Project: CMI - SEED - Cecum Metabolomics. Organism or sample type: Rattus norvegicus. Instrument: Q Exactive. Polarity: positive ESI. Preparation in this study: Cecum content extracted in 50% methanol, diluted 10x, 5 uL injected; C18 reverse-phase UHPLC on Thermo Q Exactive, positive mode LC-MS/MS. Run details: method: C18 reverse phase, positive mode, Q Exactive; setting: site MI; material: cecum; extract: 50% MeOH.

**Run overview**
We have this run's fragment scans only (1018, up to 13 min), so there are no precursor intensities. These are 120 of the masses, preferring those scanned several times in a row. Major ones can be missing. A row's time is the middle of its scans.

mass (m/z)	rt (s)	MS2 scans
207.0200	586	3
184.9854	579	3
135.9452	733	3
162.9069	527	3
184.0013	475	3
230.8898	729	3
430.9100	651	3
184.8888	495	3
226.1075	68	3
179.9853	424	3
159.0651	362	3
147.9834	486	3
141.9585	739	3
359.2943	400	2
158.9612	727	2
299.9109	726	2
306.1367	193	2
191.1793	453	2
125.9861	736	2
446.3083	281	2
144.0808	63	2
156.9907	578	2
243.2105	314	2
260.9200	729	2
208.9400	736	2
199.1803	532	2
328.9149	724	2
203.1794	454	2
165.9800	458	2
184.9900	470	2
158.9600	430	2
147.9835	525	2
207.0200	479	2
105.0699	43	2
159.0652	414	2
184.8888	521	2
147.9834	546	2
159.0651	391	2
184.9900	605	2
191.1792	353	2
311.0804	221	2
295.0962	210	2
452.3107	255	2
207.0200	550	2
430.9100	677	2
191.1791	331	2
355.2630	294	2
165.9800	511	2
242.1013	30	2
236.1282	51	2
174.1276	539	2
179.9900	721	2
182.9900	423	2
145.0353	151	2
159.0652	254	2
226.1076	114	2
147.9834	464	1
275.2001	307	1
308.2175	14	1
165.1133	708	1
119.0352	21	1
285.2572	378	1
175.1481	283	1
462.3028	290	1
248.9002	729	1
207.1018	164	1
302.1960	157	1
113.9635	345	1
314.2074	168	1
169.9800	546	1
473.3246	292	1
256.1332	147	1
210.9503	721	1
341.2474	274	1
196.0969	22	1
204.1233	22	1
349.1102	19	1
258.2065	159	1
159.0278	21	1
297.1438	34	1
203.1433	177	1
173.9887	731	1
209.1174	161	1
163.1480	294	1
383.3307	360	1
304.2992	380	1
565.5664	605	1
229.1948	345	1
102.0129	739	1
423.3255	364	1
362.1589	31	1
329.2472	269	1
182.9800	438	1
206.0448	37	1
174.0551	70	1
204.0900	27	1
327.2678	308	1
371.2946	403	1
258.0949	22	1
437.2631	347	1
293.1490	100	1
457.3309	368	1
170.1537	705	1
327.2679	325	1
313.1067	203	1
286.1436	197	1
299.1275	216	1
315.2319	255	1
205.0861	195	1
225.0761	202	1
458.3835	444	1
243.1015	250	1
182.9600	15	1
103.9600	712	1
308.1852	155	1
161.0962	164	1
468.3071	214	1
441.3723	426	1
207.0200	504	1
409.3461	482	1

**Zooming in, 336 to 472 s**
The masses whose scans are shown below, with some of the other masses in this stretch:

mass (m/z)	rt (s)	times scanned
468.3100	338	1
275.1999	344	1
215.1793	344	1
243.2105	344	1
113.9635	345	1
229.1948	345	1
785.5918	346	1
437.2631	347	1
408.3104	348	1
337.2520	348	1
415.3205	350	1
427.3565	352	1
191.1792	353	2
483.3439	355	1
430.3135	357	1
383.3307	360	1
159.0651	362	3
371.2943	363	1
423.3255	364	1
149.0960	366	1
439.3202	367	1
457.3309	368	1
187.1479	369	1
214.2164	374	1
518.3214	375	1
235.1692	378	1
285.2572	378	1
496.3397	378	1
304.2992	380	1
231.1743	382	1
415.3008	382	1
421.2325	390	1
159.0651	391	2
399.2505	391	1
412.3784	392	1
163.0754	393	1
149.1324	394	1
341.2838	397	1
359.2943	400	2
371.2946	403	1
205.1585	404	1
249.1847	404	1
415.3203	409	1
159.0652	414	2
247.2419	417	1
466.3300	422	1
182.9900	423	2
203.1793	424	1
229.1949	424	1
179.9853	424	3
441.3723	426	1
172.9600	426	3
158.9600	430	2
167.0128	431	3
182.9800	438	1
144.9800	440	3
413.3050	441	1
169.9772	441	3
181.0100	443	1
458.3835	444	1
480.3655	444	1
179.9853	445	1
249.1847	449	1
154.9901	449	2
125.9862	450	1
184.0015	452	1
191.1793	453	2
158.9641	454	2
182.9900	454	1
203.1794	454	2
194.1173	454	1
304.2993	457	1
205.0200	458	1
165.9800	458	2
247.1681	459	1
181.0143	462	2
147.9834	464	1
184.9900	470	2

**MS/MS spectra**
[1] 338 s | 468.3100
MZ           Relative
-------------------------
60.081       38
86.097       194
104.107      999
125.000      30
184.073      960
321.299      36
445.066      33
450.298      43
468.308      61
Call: Fragments: 184.073 C5H15NO4P+, 104.107 C5H14NO+, 86.097 C5H12N+. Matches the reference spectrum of LPC 14:0: C22H47NO7P, ion [M]+.

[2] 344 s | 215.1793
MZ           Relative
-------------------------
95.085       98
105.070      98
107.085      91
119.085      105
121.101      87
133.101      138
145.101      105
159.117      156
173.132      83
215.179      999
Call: Ion formula C16H23+; adduct and structure open.

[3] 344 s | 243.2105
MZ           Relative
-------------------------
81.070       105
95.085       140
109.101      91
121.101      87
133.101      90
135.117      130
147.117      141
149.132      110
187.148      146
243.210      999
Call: Fragments: 187.148 C14H19+, 147.117 C11H15+. Ion formula C18H27+; adduct and structure open.

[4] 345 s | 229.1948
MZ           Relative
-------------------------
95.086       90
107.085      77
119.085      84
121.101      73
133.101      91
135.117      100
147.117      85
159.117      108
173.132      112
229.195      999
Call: Ion formula C17H25+; adduct and structure open.

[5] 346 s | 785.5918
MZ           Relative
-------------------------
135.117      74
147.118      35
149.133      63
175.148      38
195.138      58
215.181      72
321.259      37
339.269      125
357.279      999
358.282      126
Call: Fragments: 357.279 C24H37O2+, 339.269 C24H35O+, 195.138 C12H19O2+, 149.133 C11H17+, 135.117 C10H15+. Ion formula C48H81O8+; adduct and structure open. Class: Steroids and steroid derivatives.

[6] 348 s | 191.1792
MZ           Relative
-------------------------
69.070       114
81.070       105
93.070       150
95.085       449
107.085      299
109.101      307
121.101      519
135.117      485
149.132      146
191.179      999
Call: Assigned ions: 135.117 C10H15+, 121.101 C9H13+, 95.085 C7H11+. Ion formula C14H23+; adduct and structure open.

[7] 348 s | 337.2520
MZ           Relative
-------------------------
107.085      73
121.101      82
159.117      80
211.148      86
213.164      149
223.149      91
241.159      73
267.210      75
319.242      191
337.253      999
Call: Fragments: 319.242 C24H31+, 223.149 C17H19+, 213.164 C16H21+. Ion formula C24H33O+; adduct and structure open.

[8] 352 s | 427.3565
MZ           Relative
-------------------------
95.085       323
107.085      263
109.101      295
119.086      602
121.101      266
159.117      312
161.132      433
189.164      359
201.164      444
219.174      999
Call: Assigned product ions: 219.174 C15H23O+, 201.164 C15H21+, 161.132 C12H17+, 119.086 C9H11+. Ion formula C29H47O2+; adduct and structure open.

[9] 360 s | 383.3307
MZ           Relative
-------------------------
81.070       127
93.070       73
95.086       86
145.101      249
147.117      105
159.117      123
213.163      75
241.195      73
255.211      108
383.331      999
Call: Ion formula C27H43O+; adduct and structure open.
Ranked candidates:
  cholest-5-ene-3beta,7alpha,26-triol, CC(CO)CCCC(C)C1CCC2C3C(O)C=C4CC(O)CCC4(C)C3CCC12C as [M+H-2H2O]+: 22%
  7-dehydrodesmosterol, CC(C)=CCCC(C)C1CCC2C3=CC=C4CC(O)CCC4(C)C3CCC21C as [M+H]+: 17%
  CC(C)=CCCC(C)C1CCC2C3=CC=C4CCCC(O)C4(C)C3CCC21C as [M+H]+: 6%
  CC(O)(CCCCCCO)C1CCC2C3CC=C4CC(O)CCC4(C)C3CCC21C as [M+H-2H2O]+: 5%
  16alpha,27-dihydroxycholesterol, CC(CO)CCCC(C)C1C(O)CC2C3CC=C4CC(O)CCC4(C)C3CCC21C as [M+H-2H2O]+: 4%
  none of these: 46%

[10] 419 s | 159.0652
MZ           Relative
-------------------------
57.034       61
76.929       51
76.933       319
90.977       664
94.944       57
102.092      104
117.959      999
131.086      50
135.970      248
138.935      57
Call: Reads as inorganic or metal-containing ion.

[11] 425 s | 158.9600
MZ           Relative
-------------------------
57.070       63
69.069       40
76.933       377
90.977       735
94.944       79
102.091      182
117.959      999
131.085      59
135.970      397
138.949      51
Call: Reads as inorganic or metal-containing ion.

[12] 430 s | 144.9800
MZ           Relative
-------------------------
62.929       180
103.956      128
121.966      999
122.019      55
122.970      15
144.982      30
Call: Reads as inorganic or metal-containing ion. A better scan would help confirm this.

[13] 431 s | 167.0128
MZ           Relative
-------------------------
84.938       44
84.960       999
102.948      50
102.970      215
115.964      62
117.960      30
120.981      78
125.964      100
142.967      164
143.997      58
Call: Reads as inorganic or metal-containing ion.

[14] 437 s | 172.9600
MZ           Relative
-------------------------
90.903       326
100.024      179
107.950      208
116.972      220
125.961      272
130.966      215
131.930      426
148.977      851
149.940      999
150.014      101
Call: Reads as inorganic or metal-containing ion.

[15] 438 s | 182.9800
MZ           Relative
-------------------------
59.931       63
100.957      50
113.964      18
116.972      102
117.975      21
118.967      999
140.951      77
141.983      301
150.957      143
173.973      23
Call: Reads as inorganic or metal-containing ion.

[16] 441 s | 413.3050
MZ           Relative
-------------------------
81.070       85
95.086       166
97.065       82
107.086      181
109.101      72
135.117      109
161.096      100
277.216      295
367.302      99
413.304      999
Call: Assigned product ions: 277.216 C18H29O2+, 107.086 C8H11+. Ion C27H41O3+, likely [M+H]+ of C27H40O3; structure open.
Ranked candidates:
  CC(CCC1OC1(C)C)C1CCC2C3C4OC4C4=CC(=O)CCC4(C)C3CCC12C as [M+H]+: 22%
  Calcipotriol, C=C1C(=CC=C2CCCC3(C)C2CCC3C(C)C=CC(O)C2CC2)CC(O)CC1O as [M+H]+: 15%
  CC(CCC1OC1(C)C)C1CCC2C3CCC4=CC(=O)C5OC5C4(C)C3CCC12C as [M+H]+: 9%
  CC(CCC1OC1(C)C)C1CCC2C3C4OC4=C4CC(=O)CCC4(C)C3CCC12C as [M+H]+: 4%
  3beta-hydroxycholest-5-en-7-one-26-oate, CC(CCCC(C)C1CCC2C3C(=O)C=C4CC(O)CCC4(C)C3CCC12C)C(=O)O as [M+H-H2O]+: 4%
  none of these: 46%

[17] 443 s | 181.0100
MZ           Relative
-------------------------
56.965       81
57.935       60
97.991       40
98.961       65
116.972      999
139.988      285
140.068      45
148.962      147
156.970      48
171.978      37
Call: Reads as inorganic or metal-containing ion.

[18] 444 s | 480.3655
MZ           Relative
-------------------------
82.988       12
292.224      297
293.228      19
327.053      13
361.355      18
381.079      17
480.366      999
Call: Ion formula probably C26H51NNaO5+.

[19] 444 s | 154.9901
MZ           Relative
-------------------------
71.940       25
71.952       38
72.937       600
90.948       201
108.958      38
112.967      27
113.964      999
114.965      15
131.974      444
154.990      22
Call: Reads as inorganic or metal-containing ion.

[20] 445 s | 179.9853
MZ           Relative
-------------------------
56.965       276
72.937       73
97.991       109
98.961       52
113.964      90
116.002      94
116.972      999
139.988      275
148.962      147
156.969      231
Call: Reads as inorganic or metal-containing ion.

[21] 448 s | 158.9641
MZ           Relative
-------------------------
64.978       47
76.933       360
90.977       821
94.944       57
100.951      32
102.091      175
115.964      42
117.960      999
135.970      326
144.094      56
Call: Reads as salt cluster ion.

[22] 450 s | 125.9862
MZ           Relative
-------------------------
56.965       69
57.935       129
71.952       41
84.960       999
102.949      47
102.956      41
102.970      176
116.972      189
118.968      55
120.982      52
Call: Reads as inorganic or metal-containing ion.

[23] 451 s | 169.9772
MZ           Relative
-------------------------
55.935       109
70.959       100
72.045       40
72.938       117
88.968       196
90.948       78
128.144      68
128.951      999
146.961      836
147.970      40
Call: Reads as inorganic or metal-containing ion.

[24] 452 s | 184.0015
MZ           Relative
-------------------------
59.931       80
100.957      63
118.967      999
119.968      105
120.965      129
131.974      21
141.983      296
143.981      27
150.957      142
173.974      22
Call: Reads as inorganic or metal-containing ion.

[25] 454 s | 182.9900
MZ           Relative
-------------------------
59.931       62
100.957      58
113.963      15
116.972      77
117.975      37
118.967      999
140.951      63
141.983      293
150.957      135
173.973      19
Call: Reads as inorganic or metal-containing ion.

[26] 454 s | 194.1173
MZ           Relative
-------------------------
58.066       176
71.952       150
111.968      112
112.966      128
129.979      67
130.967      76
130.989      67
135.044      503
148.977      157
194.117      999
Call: Peaks explained: 135.044 C8H7O2+, 58.066 C3H8N+. Ion C11H16NO2+, likely [M]+ of C11H16NO2; structure open.

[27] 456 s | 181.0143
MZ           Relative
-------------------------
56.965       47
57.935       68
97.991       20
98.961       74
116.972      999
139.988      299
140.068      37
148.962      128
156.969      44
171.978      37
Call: Reads as inorganic or metal-containing ion.

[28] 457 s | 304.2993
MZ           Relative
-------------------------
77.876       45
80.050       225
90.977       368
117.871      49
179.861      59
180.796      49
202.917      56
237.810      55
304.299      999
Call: Ion formula probably C21H38N+.

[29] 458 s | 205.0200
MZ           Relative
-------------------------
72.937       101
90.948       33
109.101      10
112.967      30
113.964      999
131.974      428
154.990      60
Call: Reads as inorganic or metal-containing ion.

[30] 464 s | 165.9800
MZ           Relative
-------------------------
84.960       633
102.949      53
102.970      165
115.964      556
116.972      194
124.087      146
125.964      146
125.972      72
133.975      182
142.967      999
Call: Reads as inorganic or metal-containing ion.

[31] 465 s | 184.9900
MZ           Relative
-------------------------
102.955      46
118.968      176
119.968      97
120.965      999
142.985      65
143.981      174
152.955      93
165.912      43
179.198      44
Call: Reads as inorganic or metal-containing ion.

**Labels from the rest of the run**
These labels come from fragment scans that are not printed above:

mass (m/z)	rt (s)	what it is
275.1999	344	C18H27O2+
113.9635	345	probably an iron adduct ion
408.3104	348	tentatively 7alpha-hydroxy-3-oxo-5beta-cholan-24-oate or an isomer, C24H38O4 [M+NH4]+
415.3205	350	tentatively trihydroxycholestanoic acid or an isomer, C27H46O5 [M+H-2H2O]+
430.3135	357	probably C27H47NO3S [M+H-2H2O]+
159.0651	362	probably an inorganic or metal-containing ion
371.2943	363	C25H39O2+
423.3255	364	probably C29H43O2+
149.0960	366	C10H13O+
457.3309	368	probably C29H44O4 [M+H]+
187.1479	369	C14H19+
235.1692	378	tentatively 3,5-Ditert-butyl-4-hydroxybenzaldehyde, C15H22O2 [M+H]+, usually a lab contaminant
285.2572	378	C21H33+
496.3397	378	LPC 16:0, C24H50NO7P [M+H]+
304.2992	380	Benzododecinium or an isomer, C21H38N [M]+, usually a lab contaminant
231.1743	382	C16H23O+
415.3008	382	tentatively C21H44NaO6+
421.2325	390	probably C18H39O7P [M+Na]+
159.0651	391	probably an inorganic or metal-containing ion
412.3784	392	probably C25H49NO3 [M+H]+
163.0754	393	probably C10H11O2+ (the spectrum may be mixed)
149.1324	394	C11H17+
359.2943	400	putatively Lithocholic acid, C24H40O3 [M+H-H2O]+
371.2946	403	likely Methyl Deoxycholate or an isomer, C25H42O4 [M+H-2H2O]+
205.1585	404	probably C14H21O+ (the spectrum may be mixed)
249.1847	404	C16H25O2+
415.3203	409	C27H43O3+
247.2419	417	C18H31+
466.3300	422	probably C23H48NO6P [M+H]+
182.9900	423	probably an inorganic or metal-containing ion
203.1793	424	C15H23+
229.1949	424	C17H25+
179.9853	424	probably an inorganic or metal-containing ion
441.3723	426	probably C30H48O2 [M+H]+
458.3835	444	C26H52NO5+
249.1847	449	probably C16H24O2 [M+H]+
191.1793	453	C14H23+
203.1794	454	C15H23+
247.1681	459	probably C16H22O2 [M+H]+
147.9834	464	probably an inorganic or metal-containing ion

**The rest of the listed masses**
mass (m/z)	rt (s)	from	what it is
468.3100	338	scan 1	putatively LPC 14:0, C22H47NO7P [M]+
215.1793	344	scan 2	C16H23+
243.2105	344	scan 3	C18H27+
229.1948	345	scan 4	C17H25+
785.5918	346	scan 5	C48H81O8+
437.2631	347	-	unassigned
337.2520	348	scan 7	C24H33O+
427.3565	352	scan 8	C29H47O2+
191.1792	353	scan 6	C14H23+
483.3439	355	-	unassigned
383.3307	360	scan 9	C27H43O+
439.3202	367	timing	probably [M+H-H2O]+ of the molecule that gives 457.3309 (C29H44O4)
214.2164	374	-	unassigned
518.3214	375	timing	probably [M+Na]+ of the molecule that gives 496.3397 (LPC 16:0)
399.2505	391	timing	probably [M+H]+ of the molecule that gives 421.2325 (C18H39O7P)
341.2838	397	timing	probably [M+H-2H2O]+ of the molecule that gives 359.2943 (putatively Lithocholic acid)
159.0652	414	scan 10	probably an inorganic or metal-containing ion
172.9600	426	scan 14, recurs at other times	probably an inorganic or metal-containing ion (perhaps background, or a peak's tail)
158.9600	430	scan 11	probably an inorganic or metal-containing ion
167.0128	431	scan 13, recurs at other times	probably an inorganic or metal-containing ion (perhaps background, or a peak's tail)
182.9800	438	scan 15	probably an inorganic or metal-containing ion
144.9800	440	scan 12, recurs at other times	probably an inorganic or metal-containing ion (perhaps background, or a peak's tail)
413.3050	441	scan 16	probably C27H40O3 [M+H]+
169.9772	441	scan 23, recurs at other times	probably an inorganic or metal-containing ion (perhaps background, or a peak's tail)
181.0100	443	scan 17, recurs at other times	probably an inorganic or metal-containing ion (perhaps background, or a peak's tail)
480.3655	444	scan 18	tentatively C26H51NNaO5+
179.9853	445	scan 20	probably an inorganic or metal-containing ion
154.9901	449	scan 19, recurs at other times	probably an inorganic or metal-containing ion (perhaps background, or a peak's tail)
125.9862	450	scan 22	probably an inorganic or metal-containing ion
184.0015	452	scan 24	probably an inorganic or metal-containing ion
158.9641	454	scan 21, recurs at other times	probably a salt cluster ion (perhaps background, or a peak's tail)
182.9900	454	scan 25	probably an inorganic or metal-containing ion
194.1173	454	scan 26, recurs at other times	probably C11H16NO2 [M]+ (perhaps background, or a peak's tail)
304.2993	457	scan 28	tentatively C21H38N+
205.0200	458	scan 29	probably an inorganic or metal-containing ion
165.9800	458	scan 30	probably an inorganic or metal-containing ion
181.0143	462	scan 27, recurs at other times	probably an inorganic or metal-containing ion (perhaps background, or a peak's tail)
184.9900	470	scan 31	probably an inorganic or metal-containing ion

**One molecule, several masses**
- At 368 s, 2 masses probably come from one molecule, C29H44O4: 457.3309 [M+H]+ and 439.3202 [M+H-H2O]+.
- At 378 s, 2 masses probably come from one molecule, LPC 16:0 (C24H50NO7P): 496.3397 [M+H]+ and 518.3214 [M+Na]+.
- At 390 s, 2 masses probably come from one molecule, C18H39O7P: 421.2325 [M+Na]+ and 399.2505 [M+H]+.
- At 400 s, 2 masses probably come from one molecule, putatively Lithocholic acid (C24H40O3): 359.2943 [M+H-H2O]+ and 341.2838 [M+H-2H2O]+.